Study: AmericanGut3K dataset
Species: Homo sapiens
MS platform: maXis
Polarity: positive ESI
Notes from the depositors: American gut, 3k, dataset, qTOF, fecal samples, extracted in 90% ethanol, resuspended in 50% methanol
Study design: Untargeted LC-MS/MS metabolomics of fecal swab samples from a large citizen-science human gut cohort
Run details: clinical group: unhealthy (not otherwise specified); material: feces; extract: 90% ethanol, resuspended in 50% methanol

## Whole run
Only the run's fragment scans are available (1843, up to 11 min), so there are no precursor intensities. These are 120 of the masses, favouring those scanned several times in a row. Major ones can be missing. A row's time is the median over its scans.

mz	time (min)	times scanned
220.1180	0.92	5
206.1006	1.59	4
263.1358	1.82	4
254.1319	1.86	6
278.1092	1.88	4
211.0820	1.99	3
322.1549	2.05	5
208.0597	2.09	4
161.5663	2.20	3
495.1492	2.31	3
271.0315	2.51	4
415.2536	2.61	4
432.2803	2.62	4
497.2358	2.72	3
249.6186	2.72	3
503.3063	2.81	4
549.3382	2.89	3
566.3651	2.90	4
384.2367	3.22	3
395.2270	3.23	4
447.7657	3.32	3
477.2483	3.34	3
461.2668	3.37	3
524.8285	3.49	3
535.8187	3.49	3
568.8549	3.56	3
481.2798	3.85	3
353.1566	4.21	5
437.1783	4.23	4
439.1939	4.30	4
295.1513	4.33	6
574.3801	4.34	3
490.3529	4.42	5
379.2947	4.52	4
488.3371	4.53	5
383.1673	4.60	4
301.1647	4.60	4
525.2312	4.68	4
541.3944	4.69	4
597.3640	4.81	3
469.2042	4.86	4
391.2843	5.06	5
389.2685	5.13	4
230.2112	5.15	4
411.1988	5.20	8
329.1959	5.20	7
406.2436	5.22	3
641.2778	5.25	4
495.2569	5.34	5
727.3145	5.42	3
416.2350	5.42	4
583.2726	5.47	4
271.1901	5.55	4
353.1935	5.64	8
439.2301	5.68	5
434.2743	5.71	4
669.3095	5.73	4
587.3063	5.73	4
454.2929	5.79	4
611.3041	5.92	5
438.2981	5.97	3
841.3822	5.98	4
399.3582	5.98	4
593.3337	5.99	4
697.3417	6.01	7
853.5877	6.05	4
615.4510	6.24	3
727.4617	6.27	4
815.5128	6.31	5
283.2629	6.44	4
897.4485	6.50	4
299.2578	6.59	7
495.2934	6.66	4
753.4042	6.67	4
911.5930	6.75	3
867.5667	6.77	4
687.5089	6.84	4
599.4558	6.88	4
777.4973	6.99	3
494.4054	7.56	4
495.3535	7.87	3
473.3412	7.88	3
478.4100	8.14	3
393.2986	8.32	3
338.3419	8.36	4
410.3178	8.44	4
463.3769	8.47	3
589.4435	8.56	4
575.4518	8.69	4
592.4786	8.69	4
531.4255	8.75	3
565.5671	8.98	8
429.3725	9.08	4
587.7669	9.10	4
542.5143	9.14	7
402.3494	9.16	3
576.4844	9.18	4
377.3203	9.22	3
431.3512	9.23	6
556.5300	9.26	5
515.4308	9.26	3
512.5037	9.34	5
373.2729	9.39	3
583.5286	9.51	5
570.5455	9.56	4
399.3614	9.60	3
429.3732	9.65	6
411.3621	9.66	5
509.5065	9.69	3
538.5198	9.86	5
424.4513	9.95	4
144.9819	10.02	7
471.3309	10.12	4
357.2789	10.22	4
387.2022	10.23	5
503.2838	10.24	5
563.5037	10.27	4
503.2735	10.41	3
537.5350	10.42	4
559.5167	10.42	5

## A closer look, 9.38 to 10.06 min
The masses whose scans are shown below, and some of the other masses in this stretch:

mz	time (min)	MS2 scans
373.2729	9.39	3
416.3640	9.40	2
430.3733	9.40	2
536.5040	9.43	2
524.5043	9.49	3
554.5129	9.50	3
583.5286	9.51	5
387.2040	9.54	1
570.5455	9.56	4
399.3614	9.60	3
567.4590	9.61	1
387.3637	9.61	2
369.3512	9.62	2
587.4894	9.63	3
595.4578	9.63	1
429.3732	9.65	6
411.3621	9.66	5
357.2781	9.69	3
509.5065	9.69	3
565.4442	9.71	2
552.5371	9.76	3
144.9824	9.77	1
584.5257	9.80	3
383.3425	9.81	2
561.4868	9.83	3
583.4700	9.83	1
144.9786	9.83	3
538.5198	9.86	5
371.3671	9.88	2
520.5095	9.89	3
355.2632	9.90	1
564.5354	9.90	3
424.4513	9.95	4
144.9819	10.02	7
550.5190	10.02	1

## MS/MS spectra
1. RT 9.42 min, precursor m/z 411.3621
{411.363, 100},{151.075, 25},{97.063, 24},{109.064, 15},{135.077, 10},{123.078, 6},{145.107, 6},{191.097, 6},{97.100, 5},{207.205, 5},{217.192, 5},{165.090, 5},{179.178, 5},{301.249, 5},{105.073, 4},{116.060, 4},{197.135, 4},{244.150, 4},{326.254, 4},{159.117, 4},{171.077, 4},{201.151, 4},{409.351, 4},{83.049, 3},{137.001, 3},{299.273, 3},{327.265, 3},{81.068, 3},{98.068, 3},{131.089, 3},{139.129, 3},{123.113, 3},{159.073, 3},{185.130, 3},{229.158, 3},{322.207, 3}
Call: Ion formula probably C29H47O+.

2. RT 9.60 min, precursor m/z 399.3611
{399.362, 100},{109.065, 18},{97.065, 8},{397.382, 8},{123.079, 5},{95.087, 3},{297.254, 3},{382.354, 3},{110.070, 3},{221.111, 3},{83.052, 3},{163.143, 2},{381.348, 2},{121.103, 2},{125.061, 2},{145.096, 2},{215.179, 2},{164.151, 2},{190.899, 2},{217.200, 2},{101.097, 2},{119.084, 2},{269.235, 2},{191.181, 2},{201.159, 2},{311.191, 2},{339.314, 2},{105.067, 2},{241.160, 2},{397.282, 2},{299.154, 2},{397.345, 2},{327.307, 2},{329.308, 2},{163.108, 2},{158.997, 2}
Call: Likely formula C28H46O ([M+H]+, ion C28H47O+).

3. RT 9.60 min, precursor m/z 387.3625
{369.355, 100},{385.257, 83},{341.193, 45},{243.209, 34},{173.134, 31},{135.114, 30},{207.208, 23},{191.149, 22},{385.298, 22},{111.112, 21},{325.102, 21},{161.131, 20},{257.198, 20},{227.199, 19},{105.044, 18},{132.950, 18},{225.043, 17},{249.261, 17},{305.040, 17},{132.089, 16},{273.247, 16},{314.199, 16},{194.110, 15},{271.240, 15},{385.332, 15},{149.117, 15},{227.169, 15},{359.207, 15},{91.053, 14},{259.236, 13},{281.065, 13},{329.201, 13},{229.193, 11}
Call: Ion formula probably C27H47O+.

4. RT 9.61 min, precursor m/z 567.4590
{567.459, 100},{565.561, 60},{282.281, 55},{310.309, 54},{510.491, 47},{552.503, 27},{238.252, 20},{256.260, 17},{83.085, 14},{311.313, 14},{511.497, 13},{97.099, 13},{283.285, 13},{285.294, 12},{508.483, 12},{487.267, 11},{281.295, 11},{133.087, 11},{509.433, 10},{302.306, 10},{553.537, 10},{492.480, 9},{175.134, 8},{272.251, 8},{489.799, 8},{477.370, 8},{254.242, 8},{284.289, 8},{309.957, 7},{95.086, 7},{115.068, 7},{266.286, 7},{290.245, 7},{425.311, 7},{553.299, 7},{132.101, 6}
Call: By mass alone: 95.086 C7H11+, 83.085 C6H11+.

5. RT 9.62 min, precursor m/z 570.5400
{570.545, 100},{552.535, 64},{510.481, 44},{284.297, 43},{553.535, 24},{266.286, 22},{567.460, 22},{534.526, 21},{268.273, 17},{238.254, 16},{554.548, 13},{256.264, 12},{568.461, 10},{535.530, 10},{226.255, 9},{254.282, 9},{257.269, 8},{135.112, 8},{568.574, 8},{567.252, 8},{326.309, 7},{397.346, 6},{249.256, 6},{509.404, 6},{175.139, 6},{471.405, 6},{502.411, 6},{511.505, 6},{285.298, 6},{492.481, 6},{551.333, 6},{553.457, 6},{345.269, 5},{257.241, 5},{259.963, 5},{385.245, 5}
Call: By mass alone: 135.112 C5H15N2O2+.

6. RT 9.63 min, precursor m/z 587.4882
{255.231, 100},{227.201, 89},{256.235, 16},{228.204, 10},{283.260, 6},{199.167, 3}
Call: Ion formula probably C34H67O7+. A better scan would help confirm this.

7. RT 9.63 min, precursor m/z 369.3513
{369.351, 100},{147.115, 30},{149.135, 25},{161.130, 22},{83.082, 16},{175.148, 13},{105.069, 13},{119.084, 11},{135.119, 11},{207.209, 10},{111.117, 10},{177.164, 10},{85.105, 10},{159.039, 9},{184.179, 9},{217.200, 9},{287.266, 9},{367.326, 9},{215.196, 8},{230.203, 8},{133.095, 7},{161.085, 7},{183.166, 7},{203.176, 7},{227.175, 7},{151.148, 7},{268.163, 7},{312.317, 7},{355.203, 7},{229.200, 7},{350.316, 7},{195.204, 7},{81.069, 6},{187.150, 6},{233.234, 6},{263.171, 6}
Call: Ion formula probably C27H45+.

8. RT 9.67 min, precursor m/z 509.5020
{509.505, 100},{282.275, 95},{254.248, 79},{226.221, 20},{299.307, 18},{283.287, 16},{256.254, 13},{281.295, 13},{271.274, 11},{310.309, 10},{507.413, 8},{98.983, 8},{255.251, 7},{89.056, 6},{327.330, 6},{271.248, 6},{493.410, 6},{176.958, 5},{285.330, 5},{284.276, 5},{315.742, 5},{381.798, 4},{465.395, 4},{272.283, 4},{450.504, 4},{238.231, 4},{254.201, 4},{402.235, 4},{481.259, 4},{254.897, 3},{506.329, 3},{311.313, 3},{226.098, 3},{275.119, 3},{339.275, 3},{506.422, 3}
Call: Ion formula probably C32H65N2O2+. A better scan would help confirm this.

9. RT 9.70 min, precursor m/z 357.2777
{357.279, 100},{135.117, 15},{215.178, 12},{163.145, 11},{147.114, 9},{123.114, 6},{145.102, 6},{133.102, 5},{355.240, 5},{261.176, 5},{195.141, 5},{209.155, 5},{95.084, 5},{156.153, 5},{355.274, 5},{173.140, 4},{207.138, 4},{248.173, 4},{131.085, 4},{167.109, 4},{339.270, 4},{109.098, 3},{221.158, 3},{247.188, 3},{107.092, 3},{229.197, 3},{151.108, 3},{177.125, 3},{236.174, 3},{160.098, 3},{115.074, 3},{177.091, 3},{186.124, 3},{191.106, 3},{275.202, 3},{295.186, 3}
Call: A weak lead: FA 24:6, C24H36O2, [M+H]+.

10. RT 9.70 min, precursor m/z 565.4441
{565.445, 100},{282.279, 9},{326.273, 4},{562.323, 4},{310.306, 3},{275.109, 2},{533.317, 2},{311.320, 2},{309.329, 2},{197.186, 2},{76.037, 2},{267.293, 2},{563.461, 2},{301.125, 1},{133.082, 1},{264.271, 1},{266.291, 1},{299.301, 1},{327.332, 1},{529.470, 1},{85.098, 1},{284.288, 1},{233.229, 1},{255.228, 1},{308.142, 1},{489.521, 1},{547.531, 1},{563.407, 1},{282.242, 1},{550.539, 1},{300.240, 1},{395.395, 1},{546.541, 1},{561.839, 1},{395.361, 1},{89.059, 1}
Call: Ion formula probably C32H62NaO6+. Another ion of the same compound would help confirm this.

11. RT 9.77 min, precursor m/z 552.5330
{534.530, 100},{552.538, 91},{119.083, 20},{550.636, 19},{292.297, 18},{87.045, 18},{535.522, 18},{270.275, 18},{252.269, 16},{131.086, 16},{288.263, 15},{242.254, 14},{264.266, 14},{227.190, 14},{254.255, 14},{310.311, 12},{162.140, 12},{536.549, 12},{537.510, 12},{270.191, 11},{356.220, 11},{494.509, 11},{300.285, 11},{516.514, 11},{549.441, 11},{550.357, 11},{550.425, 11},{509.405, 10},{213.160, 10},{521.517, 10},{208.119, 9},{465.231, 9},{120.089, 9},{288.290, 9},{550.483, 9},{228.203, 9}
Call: By mass alone: 131.086 C10H11+.

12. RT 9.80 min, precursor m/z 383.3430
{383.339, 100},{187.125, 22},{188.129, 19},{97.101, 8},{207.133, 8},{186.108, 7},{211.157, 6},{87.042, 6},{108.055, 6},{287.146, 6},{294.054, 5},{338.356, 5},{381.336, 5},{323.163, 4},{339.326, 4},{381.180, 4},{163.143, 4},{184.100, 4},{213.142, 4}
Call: Ion formula probably C26H43N2+. A better scan would help confirm this.

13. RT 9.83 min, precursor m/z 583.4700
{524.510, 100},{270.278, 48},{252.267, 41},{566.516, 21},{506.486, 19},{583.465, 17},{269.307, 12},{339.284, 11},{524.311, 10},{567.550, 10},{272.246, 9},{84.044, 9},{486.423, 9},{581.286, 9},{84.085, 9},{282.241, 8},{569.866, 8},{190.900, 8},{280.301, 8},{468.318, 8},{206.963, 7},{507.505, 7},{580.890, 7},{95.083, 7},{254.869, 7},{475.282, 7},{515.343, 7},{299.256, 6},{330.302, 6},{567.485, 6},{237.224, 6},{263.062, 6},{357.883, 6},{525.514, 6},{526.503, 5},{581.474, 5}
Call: Ion formula probably C36H64NaO4+. Another ion of the same compound would help confirm this. Much of the strong signal is not assigned to this ion.

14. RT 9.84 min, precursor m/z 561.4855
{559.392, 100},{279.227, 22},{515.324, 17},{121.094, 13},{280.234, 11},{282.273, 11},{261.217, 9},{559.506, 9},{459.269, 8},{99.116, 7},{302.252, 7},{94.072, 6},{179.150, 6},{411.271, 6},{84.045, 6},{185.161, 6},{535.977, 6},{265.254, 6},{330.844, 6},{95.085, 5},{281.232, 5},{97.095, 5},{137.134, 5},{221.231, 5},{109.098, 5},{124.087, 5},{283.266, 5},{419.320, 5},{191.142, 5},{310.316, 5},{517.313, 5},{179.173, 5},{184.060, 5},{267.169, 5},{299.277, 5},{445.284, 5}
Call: Ion formula probably C36H65O4+. A better scan would help confirm this. Much of the strong signal is not assigned to this ion.

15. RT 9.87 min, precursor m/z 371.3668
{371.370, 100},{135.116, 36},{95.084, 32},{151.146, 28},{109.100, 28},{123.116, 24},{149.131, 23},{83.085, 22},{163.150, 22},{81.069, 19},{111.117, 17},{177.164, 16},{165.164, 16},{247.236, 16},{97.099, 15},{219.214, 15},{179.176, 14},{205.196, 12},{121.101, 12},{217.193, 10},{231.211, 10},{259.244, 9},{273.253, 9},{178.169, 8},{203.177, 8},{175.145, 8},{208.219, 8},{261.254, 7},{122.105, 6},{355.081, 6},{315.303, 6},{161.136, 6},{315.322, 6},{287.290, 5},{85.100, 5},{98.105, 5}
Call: Neutral losses: C4H8 to 315.303. By mass alone: 165.164 C12H21+, 135.116 C10H15+, 123.116 C9H15+, 121.101 C9H13+, 111.117 C8H15+, 109.100 C8H13+, 85.100 C6H13+, 83.085 C6H11+, 81.069 C6H9+.

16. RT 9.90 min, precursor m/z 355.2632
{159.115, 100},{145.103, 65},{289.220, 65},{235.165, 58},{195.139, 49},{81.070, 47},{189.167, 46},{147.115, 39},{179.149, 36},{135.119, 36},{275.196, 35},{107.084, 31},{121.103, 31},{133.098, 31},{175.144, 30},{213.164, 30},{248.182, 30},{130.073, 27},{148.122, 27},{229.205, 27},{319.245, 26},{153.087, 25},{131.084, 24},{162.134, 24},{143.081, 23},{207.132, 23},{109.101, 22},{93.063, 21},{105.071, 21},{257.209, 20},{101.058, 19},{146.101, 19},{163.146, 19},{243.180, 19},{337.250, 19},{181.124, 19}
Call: Neutral losses: H2O to 337.250. By mass alone: 143.081 C6H11N2O2+, 131.084 C10H11+, 109.101 C8H13+, 81.070 C6H9+.

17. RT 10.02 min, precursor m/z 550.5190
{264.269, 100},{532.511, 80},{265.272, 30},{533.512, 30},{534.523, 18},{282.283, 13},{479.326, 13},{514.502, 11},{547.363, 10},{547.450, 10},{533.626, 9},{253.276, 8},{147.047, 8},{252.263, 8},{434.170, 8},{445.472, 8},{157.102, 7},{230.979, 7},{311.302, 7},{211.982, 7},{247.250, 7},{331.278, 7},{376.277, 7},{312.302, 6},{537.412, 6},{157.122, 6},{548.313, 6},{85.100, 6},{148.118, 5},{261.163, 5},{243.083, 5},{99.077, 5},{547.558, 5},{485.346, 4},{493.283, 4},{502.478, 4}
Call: The ion is C35H68NO3+. A better scan would help confirm this.

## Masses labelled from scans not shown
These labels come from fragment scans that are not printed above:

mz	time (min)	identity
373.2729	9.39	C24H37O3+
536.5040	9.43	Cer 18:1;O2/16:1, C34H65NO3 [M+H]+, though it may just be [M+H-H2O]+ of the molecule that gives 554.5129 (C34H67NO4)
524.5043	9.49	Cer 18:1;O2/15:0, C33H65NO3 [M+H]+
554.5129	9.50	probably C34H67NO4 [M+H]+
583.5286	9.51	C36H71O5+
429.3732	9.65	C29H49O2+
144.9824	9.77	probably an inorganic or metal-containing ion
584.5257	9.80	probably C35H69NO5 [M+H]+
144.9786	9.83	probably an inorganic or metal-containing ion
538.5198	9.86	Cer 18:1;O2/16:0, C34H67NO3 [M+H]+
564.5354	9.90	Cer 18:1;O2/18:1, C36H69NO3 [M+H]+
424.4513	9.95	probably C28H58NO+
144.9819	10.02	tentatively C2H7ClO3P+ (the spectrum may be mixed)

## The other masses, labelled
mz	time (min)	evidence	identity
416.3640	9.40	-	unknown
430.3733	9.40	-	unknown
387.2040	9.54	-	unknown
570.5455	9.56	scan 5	unknown
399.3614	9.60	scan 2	probably C28H46O [M+H]+
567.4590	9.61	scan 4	unknown
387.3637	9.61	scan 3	tentatively C27H47O+
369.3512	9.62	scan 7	tentatively C27H45+
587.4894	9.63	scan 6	tentatively C34H67O7+
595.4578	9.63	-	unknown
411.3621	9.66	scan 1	tentatively C29H47O+
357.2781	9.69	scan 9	tentatively FA 24:6, C24H36O2 [M+H]+
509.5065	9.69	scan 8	tentatively C32H65N2O2+
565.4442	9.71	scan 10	tentatively C32H62NaO6+
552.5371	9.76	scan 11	unknown
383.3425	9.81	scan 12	tentatively C26H43N2+
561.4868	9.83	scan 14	tentatively C36H65O4+ (the spectrum may be mixed)
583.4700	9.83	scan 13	tentatively C36H64NaO4+ (the spectrum may be mixed)
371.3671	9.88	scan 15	unknown
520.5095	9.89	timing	probably [M+H-H2O]+ of the molecule that gives 538.5198 (Cer 18:1;O2/16:0)
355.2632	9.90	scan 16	unknown
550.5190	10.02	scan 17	probably C35H68NO3+

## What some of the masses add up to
- At 9.86 min, 2 masses probably come from one molecule, Cer 18:1;O2/16:0 (C34H67NO3): 538.5198 [M+H]+ and 520.5095 [M+H-H2O]+.